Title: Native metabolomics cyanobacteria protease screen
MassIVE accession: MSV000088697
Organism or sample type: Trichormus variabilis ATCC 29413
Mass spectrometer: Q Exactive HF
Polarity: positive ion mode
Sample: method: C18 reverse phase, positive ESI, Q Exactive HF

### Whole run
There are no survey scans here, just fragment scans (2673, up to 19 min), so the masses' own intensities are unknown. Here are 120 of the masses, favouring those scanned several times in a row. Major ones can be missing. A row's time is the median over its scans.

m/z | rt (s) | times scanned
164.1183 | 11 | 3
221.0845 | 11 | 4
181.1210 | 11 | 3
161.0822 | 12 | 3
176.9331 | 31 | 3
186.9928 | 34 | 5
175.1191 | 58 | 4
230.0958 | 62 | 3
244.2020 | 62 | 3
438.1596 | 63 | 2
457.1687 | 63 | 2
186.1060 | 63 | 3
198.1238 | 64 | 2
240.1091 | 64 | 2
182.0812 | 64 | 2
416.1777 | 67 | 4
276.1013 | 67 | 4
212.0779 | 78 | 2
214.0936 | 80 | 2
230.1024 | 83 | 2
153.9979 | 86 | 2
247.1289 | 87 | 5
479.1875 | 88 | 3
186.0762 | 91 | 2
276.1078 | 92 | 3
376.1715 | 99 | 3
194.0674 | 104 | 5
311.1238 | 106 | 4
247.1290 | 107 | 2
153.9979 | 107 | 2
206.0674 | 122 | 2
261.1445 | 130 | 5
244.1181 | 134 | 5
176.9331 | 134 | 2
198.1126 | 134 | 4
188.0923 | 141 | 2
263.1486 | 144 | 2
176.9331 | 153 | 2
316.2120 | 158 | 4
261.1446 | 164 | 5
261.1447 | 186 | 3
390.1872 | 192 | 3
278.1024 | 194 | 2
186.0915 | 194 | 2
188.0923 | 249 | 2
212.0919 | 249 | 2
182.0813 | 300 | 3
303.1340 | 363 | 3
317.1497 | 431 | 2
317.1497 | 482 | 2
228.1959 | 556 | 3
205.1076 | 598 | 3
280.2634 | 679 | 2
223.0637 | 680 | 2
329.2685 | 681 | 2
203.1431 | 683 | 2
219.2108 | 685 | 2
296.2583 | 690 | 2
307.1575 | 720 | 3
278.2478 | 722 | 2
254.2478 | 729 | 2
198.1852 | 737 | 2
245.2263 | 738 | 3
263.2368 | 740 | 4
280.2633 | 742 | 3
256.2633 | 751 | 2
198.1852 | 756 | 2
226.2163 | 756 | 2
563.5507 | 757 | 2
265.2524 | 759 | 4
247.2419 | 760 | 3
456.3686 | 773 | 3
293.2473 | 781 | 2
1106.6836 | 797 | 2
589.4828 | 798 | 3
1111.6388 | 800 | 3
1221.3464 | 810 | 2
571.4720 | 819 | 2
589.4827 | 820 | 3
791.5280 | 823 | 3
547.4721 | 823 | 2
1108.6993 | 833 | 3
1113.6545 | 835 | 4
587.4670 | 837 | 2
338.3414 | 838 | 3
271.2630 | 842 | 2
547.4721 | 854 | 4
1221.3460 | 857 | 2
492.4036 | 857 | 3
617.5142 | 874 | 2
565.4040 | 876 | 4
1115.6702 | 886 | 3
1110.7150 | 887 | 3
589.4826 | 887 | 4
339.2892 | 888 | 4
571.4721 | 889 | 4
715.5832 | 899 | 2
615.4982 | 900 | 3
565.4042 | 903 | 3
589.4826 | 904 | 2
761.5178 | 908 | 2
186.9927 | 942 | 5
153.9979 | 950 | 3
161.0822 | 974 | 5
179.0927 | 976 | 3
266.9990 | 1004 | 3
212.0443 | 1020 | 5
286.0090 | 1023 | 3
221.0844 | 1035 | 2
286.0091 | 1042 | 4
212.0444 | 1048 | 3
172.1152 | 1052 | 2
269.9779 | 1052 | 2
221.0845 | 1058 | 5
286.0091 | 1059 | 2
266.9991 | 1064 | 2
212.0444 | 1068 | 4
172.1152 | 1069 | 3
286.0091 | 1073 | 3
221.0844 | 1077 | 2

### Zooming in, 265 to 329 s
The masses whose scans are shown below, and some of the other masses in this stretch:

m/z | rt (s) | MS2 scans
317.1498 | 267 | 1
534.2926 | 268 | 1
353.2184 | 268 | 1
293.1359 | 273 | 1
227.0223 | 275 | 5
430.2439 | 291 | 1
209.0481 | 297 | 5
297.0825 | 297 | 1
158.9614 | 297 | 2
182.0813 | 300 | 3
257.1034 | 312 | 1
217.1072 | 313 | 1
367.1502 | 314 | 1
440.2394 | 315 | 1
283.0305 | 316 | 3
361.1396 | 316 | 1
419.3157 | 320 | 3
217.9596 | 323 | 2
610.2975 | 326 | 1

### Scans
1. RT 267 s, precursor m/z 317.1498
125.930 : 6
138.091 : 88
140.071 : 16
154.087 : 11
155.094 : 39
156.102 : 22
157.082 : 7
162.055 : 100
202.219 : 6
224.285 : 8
The ion is C17H21N2O4+.
Peaks: m/z 138.091 C8H12NO+ | m/z 140.071 C7H10NO2+ | m/z 154.087 C8H12NO2+ | m/z 156.102 C8H14NO2+ | m/z 162.055 C9H8NO2+

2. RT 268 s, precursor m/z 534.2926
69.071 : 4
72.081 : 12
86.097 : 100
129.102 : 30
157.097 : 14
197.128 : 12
Small ions: 157.097 C7H13N2O2+, 129.102 C6H13N2O+, 86.097 C5H12N+, 72.081 C4H10N+. Possible markers: 86.097 (leucine or isoleucine immonium). Ranked ion formulas (unconfirmed): C26H40N5O7+, score 0.13.

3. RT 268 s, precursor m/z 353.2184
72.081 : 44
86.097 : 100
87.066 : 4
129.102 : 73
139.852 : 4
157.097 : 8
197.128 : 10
Tentative composition C17H29N4O4+.
Peaks: m/z 72.081 C4H10N+ | m/z 86.097 C5H12N+ | m/z 129.102 C6H13N2O+ | m/z 157.097 C7H13N2O2+ | m/z 197.128 C10H17N2O2+

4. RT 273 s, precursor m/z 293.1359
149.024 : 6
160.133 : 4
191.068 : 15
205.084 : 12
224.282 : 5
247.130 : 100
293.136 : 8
The ion is C14H22NaO5+. This ion alone may not settle the call.
Peaks: m/z 149.024 C8H5O3+ | m/z 191.068 C9H12NaO3+ | m/z 205.084 C10H14NaO3+ | m/z 247.130 C13H20NaO3+ | m/z 293.136 precursor

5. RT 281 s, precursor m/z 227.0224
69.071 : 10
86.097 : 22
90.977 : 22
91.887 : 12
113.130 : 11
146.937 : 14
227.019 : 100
Likely inorganic or metal-containing ion. This scan alone may not settle the call.

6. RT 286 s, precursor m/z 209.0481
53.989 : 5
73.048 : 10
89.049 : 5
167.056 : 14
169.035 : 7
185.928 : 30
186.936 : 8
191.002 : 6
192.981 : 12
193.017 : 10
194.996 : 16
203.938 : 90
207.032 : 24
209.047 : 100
Likely inorganic or metal-containing ion. This scan alone may not settle the call.

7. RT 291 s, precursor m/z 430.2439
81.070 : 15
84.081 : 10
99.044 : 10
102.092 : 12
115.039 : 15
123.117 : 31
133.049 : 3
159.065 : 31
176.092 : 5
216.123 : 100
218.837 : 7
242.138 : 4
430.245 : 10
[M+H]+ of C21H35NO8, probably COC(=O)CCC(=O)OCCN1C(C)(C)CC(OC(=O)CCC(=O)OC)CC1(C)C. Likely class: Carboxylic acids and derivatives.
Peaks: m/z 81.070 C6H9+ | m/z 84.081 C5H10N+ tetrahydropyridinium (piperidine type) | m/z 99.044 C5H7O2+ | m/z 102.092 C5H12NO+ | m/z 115.039 C5H7O3+ | m/z 123.117 C9H15+ | m/z 159.065 C7H11O4+ | m/z 176.092 C7H14NO4+ | m/z 216.123 C10H18NO4+ | m/z 430.245 precursor
Ranked candidates for C21H35NO8 [M+H]+: COC(=O)CCC(=O)OCCN1C(C)(C)CC(OC(=O)CCC(=O)OC)CC1(C)C, p=0.77 | other, p=0.23

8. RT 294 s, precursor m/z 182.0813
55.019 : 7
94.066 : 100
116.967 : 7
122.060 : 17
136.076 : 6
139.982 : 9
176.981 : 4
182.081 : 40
Ion C9H12NO3+, likely [M+H]+ of C9H11NO3; structure open.
Peaks: m/z 55.019 C3H3O+ | m/z 94.066 C6H8N+ | m/z 122.060 C7H8NO+ | m/z 136.076 C8H10NO+ | m/z 182.081 precursor
Ranked candidates for C9H11NO3 [M+H]+: 3-(5-formyl-4-methyl-1H-pyrrol-3-yl)propanoic acid, Cc1c(CCC(=O)O)c[nH]c1C=O, p=0.14 | 3-(2-formyl-4-methyl-1H-pyrrol-3-yl)propanoic acid, Cc1c[nH]c(C=O)c1CCC(=O)O, p=0.14 | other, p=0.72

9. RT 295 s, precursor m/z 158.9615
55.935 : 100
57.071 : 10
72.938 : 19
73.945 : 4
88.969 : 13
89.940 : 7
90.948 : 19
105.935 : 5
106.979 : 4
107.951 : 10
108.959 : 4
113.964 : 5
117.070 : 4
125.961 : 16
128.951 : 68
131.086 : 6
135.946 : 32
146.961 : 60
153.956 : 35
Likely salt cluster ion.

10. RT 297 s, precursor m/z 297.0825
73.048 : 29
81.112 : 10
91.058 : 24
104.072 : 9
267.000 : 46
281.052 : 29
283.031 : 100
Reads as iron adduct ion (FeC10H25O4S+).

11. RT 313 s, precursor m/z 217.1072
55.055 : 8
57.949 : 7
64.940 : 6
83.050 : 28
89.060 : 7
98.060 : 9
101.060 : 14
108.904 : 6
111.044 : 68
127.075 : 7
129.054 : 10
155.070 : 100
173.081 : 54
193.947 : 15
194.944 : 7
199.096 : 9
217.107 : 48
Tentatively Lactone G (AA-DEG), O=C1CCCCC(=O)OCCOCCO1 (C10H16O5, [M+H]+).
Peaks: m/z 55.055 C4H7+ | m/z 83.050 C5H7O+ | m/z 89.060 C4H9O2+ | m/z 101.060 C5H9O2+ | m/z 111.044 C6H7O2+ | m/z 127.075 C7H11O2+ | m/z 129.054 C6H9O3+ | m/z 155.070 C8H11O3+ | m/z 173.081 C8H13O4+ | m/z 199.096 C10H15O4+ | m/z 217.107 precursor
Ranked candidates for C10H16O5 [M+H]+: Lactone G (AA-DEG), O=C1CCCCC(=O)OCCOCCO1, p=0.61 | other, p=0.39

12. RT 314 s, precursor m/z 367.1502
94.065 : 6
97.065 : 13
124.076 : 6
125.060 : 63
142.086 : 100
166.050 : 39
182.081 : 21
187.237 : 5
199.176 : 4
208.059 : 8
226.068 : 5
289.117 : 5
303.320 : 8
Ranked ion formulas (unconfirmed): C17H23N2O7+, score 0.81. If right, neutral C17H22N2O7, [M+H]+. Under C17H23N2O7+: assigned product ions: 182.081 C9H12NO3+, 166.050 C8H8NO3+, 142.086 C7H12NO2+, 125.060 C7H9O2+, 124.076 C7H10NO+, 97.065 C6H9O+, 94.065 C6H8N+.

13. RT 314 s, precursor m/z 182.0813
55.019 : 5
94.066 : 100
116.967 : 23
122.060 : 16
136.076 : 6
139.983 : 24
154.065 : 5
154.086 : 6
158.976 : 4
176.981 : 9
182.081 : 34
Ion C9H12NO3+, likely [M+H]+ of C9H11NO3; structure open.
Peaks: m/z 55.019 C3H3O+ | m/z 94.066 C6H8N+ | m/z 122.060 C7H8NO+ | m/z 136.076 C8H10NO+ | m/z 154.086 C8H12NO2+ | m/z 182.081 precursor
Ranked candidates for C9H11NO3 [M+H]+: 3-(5-formyl-4-methyl-1H-pyrrol-3-yl)propanoic acid, Cc1c(CCC(=O)O)c[nH]c1C=O, p=0.14 | 3-(2-formyl-4-methyl-1H-pyrrol-3-yl)propanoic acid, Cc1c[nH]c(C=O)c1CCC(=O)O, p=0.14 | other, p=0.72

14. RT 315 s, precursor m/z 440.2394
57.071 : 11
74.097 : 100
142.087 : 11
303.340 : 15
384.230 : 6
Small ions: 142.087 C7H12NO2+, 74.097 C4H12N+.

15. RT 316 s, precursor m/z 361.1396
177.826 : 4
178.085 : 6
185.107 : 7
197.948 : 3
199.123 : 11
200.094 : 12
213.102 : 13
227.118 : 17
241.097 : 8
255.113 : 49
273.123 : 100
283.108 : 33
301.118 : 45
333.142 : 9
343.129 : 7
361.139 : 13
Ion C18H21N2O6+, likely [M+H]+ of C18H20N2O6; structure open.
Peaks: m/z 185.107 C12H13N2+ | m/z 199.123 C13H15N2+ | m/z 200.094 C12H12N2O+• | m/z 241.097 C14H13N2O2+ | m/z 255.113 C15H15N2O2+ | m/z 273.123 C15H17N2O3+ | m/z 283.108 C16H15N2O3+ | m/z 343.129 C18H19N2O5+ | m/z 361.139 precursor
Ranked candidates for C18H20N2O6 [M+H]+: CC1=C(CCC(=O)O)C(=Cc2[nH]c(C=O)c(C)c2CCC(=O)O)NC1=O (in silico), p=0.09 | Cc1c(-c2[nH]c(C=O)c(CCC(=O)O)c2C)[nH]c(C=O)c1CCC(=O)O (in silico), p=0.03 | Cc1c(C=O)[nH]c(-c2[nH]c(C=O)c(C)c2CCC(=O)O)c1CCC(=O)O (in silico), p=0.03 | other, p=0.85

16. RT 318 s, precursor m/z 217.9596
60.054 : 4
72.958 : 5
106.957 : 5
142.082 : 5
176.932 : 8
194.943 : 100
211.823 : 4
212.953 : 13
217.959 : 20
Likely inorganic or metal-containing ion.

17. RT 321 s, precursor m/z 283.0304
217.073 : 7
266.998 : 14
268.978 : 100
Likely inorganic or metal-containing ion.

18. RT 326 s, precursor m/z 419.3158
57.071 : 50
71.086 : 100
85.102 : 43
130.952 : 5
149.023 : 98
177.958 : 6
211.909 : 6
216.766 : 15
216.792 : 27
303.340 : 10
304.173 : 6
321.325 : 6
Small ions: 149.023 C8H5O3+, 85.102 C6H13+, 71.086 C5H11+. Possible markers: 149.023 (phthalate).

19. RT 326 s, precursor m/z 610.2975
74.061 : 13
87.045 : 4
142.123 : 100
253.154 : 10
Small ions: 142.123 C8H16NO+, 74.061 C3H8NO+.

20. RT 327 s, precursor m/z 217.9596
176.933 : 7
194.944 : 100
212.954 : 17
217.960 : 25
Likely inorganic or metal-containing ion.

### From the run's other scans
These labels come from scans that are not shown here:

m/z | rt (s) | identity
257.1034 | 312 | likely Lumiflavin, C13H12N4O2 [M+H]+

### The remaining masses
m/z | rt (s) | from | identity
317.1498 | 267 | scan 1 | C17H21N2O4+
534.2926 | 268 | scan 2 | no label
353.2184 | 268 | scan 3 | tentatively C17H29N4O4+
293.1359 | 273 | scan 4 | probably C14H22NaO5+
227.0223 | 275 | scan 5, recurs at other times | probably an inorganic or metal-containing ion (perhaps background, or a peak's tail)
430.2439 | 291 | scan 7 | likely COC(=O)CCC(=O)OCCN1C(C)(C)CC(OC(=O)CCC(=O)OC)CC1(C)C, C21H35NO8 [M+H]+, usually a lab contaminant
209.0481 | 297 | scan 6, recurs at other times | probably an inorganic or metal-containing ion (perhaps background, or a peak's tail)
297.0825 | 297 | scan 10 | probably an iron adduct ion
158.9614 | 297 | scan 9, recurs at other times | probably a salt cluster ion (perhaps background, or a peak's tail)
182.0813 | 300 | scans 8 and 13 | probably C9H11NO3 [M+H]+
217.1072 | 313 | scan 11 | tentatively Lactone G (AA-DEG), C10H16O5 [M+H]+, usually a lab contaminant
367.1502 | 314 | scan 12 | no label
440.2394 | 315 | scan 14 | no label
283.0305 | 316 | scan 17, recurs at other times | probably an inorganic or metal-containing ion (perhaps background, or a peak's tail)
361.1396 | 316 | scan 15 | probably C18H20N2O6 [M+H]+
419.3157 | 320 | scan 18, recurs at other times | no label (perhaps background, or a peak's tail)
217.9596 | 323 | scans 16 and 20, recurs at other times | probably an inorganic or metal-containing ion (perhaps background, or a peak's tail)
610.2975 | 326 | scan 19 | no label